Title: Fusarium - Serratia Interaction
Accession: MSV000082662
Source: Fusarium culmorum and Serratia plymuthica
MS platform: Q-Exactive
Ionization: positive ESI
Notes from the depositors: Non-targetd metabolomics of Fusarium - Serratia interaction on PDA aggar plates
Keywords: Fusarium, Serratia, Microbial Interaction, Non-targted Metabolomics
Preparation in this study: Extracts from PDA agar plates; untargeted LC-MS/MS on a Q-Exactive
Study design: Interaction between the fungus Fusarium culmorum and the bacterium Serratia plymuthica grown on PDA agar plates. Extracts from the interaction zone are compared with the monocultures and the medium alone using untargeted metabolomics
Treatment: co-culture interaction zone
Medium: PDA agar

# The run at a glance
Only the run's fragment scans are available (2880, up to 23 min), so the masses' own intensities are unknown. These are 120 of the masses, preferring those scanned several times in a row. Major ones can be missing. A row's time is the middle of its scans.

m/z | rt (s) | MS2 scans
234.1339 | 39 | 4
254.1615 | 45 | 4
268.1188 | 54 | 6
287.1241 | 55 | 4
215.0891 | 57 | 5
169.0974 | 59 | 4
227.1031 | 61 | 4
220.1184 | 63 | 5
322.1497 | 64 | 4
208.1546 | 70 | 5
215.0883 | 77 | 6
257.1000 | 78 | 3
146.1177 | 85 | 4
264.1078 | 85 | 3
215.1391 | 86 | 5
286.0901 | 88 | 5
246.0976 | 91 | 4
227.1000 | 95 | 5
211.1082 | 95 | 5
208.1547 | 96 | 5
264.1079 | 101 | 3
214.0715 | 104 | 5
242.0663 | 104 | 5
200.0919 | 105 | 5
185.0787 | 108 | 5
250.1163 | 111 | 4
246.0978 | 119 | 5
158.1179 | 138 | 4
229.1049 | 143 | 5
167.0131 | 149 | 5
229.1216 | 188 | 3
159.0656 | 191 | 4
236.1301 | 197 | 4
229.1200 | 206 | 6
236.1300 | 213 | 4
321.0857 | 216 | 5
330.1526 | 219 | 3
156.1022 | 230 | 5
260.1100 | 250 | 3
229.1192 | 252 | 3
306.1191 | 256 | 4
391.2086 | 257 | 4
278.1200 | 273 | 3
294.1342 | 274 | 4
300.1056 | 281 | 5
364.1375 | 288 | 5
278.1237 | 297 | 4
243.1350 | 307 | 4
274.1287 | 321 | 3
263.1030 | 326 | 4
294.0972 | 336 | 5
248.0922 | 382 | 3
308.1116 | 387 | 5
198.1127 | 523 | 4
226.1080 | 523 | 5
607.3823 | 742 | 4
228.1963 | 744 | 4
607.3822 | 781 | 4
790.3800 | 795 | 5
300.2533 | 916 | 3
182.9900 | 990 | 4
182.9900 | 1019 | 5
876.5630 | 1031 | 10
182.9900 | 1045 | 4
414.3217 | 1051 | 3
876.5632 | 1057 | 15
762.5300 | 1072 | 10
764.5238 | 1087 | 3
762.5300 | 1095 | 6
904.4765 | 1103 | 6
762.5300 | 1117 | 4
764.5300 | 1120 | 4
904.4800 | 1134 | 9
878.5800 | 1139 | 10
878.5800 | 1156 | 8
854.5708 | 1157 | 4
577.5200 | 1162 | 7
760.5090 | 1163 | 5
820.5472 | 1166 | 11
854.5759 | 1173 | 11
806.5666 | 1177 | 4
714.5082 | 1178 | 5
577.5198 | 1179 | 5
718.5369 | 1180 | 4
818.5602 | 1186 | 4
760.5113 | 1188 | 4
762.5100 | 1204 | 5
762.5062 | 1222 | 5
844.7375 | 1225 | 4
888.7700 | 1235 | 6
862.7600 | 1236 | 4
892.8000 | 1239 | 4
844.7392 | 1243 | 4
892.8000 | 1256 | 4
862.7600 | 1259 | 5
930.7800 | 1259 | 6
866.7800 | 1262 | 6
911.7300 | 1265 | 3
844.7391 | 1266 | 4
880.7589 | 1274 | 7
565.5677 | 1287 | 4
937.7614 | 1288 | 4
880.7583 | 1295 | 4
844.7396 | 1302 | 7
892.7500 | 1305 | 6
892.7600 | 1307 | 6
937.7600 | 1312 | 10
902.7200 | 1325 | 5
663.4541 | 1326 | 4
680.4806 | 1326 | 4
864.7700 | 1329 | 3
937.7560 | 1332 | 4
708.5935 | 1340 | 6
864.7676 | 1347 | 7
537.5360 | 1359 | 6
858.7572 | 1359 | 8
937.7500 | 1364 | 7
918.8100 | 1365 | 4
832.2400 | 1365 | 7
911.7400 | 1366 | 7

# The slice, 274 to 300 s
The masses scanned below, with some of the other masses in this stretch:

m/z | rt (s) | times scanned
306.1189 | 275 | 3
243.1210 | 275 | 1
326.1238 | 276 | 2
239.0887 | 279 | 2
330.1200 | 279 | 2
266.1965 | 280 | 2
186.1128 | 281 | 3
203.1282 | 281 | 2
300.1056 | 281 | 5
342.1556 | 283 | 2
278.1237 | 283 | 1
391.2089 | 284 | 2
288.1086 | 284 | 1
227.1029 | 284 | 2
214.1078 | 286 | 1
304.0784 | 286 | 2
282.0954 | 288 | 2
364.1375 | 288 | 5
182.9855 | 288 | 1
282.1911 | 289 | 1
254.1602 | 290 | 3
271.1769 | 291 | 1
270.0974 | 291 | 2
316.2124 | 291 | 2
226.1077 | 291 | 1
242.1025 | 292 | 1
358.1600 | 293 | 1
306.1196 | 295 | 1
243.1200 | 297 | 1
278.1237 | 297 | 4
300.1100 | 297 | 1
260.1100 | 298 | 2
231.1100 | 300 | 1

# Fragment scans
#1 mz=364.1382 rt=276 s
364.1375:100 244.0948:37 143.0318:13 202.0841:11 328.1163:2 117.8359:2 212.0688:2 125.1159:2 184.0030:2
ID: Ion C16H23NNaO7+, likely [M+Na]+ of C16H23NO7; structure open. (p = 0.95).
Assigned peaks: 143.0318 C4H8NaO4+; 202.0841 C10H13NNaO2+ (loss of C6H10O5); 212.0688 C11H11NNaO2+ (loss of C5H12O5); 244.0948 C12H15NNaO3+ (loss of C4H8O4); 364.1375 C16H23NNaO7+ (precursor)

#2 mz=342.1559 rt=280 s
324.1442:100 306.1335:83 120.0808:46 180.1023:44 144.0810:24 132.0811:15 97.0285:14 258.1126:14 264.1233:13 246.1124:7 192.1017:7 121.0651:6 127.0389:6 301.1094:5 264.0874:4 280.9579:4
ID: Appears at about the same time as scan 1, and together they fit one molecule, C16H23NO7, as [M+Na]+ there and [M+H]+ here. So this ion is probably C16H24NO7+.
Assigned peaks: 97.0285 C5H5O2+; 120.0808 C8H10N+; 121.0651 C8H9O+; 127.0389 C6H7O3+; 132.0811 C9H10N+; 144.0810 C10H10N+ (loss of C6H14O7); 180.1023 C10H14NO2+ (loss of C6H10O5); 192.1017 C11H14NO2+ (loss of C5H10O5); 246.1124 C14H16NO3+; 258.1126 C15H16NO3+; 264.1233 C14H18NO4+ (loss of C2H6O3); 306.1335 C16H20NO5+ (loss of 2 H2O); 324.1442 C16H22NO6+ (loss of H2O)

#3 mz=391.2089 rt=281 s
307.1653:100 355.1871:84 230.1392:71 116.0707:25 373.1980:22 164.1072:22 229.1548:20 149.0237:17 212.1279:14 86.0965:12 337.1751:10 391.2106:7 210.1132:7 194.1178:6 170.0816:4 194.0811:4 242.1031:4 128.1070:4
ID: Ion C17H31N2O8+, likely [M+H]+ of C17H30N2O8; structure open. (p = 0.99). Likely class: Carboxylic acids and derivatives.
Possible structures for C17H30N2O8 [M+H]+ (probability): CC(C)CC(NCC(=O)C(O)C(O)C(O)CO)C(=O)N1CCCC1C(=O)O (in silico) (0.15); other (0.85)
Assigned peaks: 86.0965 C5H12N+; 116.0707 C5H10NO2+; 128.1070 C7H14NO+; 149.0237 C8H5O3+; 164.1072 C10H14NO+; 170.0816 C8H12NO3+; 194.0811 C10H12NO3+; 194.1178 C11H16NO2+ (loss of C6H15NO6); 210.1132 C11H16NO3+ (loss of C6H15NO5); 212.1279 C11H18NO3+ (loss of C6H13NO5); 229.1548 C11H21N2O3+ (loss of C6H10O5); 230.1392 C11H20NO4+ (loss of C6H11NO4); 242.1031 C11H16NO5+ (loss of C6H15NO3); 307.1653 C16H23N2O4+; 337.1751 C17H25N2O5+ (loss of 3 H2O); 355.1871 C17H27N2O6+ (loss of 2 H2O); 373.1980 C17H29N2O7+ (loss of H2O); 391.2106 C17H31N2O8+ (precursor)

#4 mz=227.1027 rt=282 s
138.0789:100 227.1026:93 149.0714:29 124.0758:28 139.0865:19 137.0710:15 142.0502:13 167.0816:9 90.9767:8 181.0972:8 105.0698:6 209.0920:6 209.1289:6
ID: Ion formula C10H15N2O4+; adduct and structure open. (p = 1.00).
Assigned peaks: 105.0698 C8H9+ (loss of C2H6N2O4); 124.0758 C7H10NO+ (loss of C3H5NO3); 137.0710 C7H9N2O+ (loss of C3H6O3); 138.0789 C7H10N2O+•; 139.0865 C7H11N2O+ (loss of C3H4O3); 142.0502 C6H8NO3+ (loss of C4H7NO); 149.0714 C8H9N2O+ (loss of C2H6O3); 167.0816 C8H11N2O2+ (loss of C2H4O2); 181.0972 C9H13N2O2+ (loss of CH2O2); 209.0920 C10H13N2O3+ (loss of H2O); 227.1026 C10H15N2O4+ (precursor)

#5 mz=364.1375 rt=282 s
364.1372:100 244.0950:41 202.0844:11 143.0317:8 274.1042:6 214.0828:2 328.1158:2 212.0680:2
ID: Ion C16H23NNaO7+, likely [M+Na]+ of C16H23NO7; structure open. (p = 0.95).
Assigned peaks: 143.0317 C4H8NaO4+; 202.0844 C10H13NNaO2+ (loss of C6H10O5); 212.0680 C11H11NNaO2+ (loss of C5H12O5); 214.0828 C11H13NNaO2+ (loss of C5H10O5); 244.0950 C12H15NNaO3+ (loss of C4H8O4); 274.1042 C13H17NNaO4+ (loss of C3H6O3); 364.1372 C16H23NNaO7+ (precursor)

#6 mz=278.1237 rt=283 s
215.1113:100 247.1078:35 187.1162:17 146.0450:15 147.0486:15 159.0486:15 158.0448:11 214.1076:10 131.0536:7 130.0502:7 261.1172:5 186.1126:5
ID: Ion formula C11H20NO7+; adduct and structure open. A better scan would help confirm this.

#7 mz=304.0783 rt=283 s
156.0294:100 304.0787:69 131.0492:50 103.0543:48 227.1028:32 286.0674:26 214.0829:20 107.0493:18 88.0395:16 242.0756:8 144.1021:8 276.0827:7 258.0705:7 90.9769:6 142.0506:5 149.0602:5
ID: Ranked ion formulas (unconfirmed): C10H14N3O8+ 0.77; C13H15NNaO6+ 0.13. The first would be C10H13N3O8 as [M+H]+. Assuming C10H14N3O8+: assigned ions: 286.0674 C10H12N3O7+, 276.0827 C9H14N3O7+, 258.0705 C9H12N3O6+, 214.0829 C8H12N3O4+, 156.0294 C6H6NO4+, 149.0602 C9H9O2+, 144.1021 C7H14NO2+, 142.0506 C6H8NO3+, 131.0492 C9H7O+, 107.0493 C7H7O+, 103.0543 C8H7+, 88.0395 C3H6NO2+. Precursor loses H2O to 286.0674.

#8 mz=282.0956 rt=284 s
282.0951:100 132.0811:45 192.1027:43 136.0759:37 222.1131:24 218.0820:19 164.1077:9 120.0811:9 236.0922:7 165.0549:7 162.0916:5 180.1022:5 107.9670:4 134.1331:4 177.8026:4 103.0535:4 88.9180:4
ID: Ranked ion formulas (unconfirmed): C13H16NO6+ 0.69. The first would be C13H15NO6 as [M+H]+. Assuming C13H16NO6+: peaks explained: 236.0922 C12H14NO4+, 218.0820 C12H12NO3+, 192.1027 C11H14NO2+, 180.1022 C10H14NO2+, 165.0549 C9H9O3+, 164.1077 C10H14NO+, 162.0916 C10H12NO+, 136.0759 C8H10NO+, 132.0811 C9H10N+, 120.0811 C8H10N+, 103.0535 C8H7+.

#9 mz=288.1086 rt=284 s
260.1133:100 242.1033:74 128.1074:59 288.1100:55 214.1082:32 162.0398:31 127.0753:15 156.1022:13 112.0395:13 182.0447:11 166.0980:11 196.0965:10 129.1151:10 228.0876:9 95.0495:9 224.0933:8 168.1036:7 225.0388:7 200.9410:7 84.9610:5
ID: Tentative composition C12H18NO7+. Another ion of the same compound would help confirm this. (p = 0.86).
Assigned peaks: 95.0495 C6H7O+ (loss of C6H11NO6); 112.0395 C5H6NO2+ (loss of C7H12O5); 127.0753 C7H11O2+ (loss of C5H7NO5); 128.1074 C7H14NO+ (loss of C5H4O6); 156.1022 C8H14NO2+ (loss of C4H4O5); 162.0398 C5H8NO5+ (loss of C7H10O2); 166.0980 C10H14O2+•; 182.0447 C8H8NO4+ (loss of C4H10O3); 196.0965 C10H14NO3+ (loss of C2H4O4); 214.1082 C10H16NO4+ (loss of C2H2O3); 224.0933 C11H14NO4+ (loss of CH2O2 + H2O); 225.0388 C10H9O6+; 228.0876 C10H14NO5+ (loss of C2H4O2); 242.1033 C11H16NO5+ (loss of CH2O2); 260.1133 C11H18NO6+ (loss of CO); 288.1100 C12H18NO7+ (precursor)

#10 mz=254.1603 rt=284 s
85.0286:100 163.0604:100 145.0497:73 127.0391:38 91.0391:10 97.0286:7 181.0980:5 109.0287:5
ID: Ion C10H24NO6+, likely [M+NH4]+ of C10H20O6; structure open. Some main peaks are unassigned, so the spectrum may be mixed.

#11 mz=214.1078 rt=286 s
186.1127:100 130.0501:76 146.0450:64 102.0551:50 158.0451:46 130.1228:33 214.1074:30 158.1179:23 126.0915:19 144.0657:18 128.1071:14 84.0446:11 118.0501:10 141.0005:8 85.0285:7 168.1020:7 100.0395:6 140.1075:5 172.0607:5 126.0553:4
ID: Ion formula C10H16NO4+; adduct and structure open. (p = 0.99).
Assigned peaks: 84.0446 C4H6NO+ (loss of C6H10O3); 85.0285 C4H5O2+ (loss of C6H11NO2); 100.0395 C4H6NO2+ (loss of C6H10O2); 102.0551 C4H8NO2+ (loss of C6H8O2); 118.0501 C4H8NO3+ (loss of C6H8O); 126.0553 C6H8NO2+ (loss of C4H8O2); 126.0915 C7H12NO+ (loss of C3H4O3); 128.1071 C7H14NO+ (loss of C3H2O3); 130.0501 C5H8NO3+ (loss of C5H8O); 130.1228 C7H16NO+ (loss of C3O3); 140.1075 C8H14NO+ (loss of C2H2O3); 144.0657 C6H10NO3+ (loss of C4H6O); 146.0450 C5H8NO4+ (loss of C5H8); 158.0451 C6H8NO4+ (loss of C4H8); 158.1179 C8H16NO2+ (loss of C2O2); 168.1020 C9H14NO2+ (loss of CH2O2); 172.0607 C7H10NO4+ (loss of C3H6); 186.1127 C9H16NO3+ (loss of CO); 214.1074 C10H16NO4+ (precursor)

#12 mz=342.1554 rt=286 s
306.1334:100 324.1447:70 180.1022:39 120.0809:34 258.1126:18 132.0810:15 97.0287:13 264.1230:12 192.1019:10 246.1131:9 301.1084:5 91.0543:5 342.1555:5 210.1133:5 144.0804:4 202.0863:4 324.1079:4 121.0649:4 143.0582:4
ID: Appears at about the same time as scan 1, and together they fit one molecule, C16H23NO7, as [M+Na]+ there and [M+H]+ here. The ion is then C16H24NO7+.
Assigned peaks: 91.0543 C7H7+; 97.0287 C5H5O2+; 120.0809 C8H10N+; 121.0649 C8H9O+; 132.0810 C9H10N+; 144.0804 C10H10N+ (loss of C6H14O7); 180.1022 C10H14NO2+ (loss of C6H10O5); 192.1019 C11H14NO2+ (loss of C5H10O5); 246.1131 C14H16NO3+; 258.1126 C15H16NO3+; 264.1230 C14H18NO4+ (loss of C2H6O3); 306.1334 C16H20NO5+ (loss of 2 H2O); 324.1447 C16H22NO6+ (loss of H2O); 342.1555 C16H24NO7+ (precursor)

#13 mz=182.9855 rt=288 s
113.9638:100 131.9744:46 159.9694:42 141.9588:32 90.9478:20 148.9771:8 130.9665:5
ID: Likely inorganic or metal-containing ion. (p = 0.80)

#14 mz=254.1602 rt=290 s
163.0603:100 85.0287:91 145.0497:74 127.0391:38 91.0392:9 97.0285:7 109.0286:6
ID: Ion C10H24NO6+, likely [M+NH4]+ of C10H20O6; structure open. Some main peaks are unassigned, so the spectrum may be mixed.

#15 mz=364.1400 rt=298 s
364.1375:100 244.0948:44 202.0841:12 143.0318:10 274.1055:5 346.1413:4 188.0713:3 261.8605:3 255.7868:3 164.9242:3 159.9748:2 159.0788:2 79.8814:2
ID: Ion C16H23NNaO7+, likely [M+Na]+ of C16H23NO7; structure open. (p = 0.93).
Assigned peaks: 143.0318 C4H8NaO4+; 159.0788 C9H12NaO+; 188.0713 C11H10NO2+; 202.0841 C10H13NNaO2+ (loss of C6H10O5); 244.0948 C12H15NNaO3+ (loss of C4H8O4); 274.1055 C13H17NNaO4+ (loss of C3H6O3); 364.1375 C16H23NNaO7+ (precursor)

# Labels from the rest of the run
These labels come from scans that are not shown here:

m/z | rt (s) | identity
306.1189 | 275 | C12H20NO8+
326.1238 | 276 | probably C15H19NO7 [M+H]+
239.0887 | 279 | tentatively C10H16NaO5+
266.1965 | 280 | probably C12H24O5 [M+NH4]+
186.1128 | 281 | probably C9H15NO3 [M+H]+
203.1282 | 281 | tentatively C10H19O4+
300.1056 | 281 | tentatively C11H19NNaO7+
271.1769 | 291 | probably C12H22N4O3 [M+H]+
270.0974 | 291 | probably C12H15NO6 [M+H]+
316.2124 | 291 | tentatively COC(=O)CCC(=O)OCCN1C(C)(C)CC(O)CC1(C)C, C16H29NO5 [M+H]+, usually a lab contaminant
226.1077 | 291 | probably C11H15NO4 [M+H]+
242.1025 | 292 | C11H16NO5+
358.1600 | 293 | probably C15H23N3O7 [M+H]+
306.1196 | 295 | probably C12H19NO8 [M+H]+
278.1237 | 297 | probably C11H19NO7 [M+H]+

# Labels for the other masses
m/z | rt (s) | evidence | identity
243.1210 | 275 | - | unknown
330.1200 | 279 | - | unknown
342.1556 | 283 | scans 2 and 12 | probably C16H23NO7 [M+H]+
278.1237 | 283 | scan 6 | probably C11H20NO7+
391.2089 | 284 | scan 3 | probably C17H30N2O8 [M+H]+
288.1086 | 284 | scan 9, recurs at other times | tentatively C12H18NO7+ (perhaps background, or a peak's tail)
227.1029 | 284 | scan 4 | C10H15N2O4+
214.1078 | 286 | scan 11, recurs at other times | C10H16NO4+ (perhaps background, or a peak's tail)
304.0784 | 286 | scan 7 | unknown
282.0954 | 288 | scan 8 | unknown
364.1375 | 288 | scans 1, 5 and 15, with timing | probably [M+Na]+ of the molecule that gives 342.1556 (C16H23NO7)
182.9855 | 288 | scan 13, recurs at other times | probably an inorganic or metal-containing ion (perhaps background, or a peak's tail)
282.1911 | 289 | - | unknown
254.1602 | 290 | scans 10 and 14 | probably C10H20O6 [M+NH4]+ (the spectrum may be mixed)
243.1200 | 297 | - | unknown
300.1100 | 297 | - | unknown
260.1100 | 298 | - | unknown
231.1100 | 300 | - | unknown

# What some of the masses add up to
- At 283 s, 2 masses probably come from one molecule, C16H23NO7: 342.1556 [M+H]+ and 364.1375 [M+Na]+.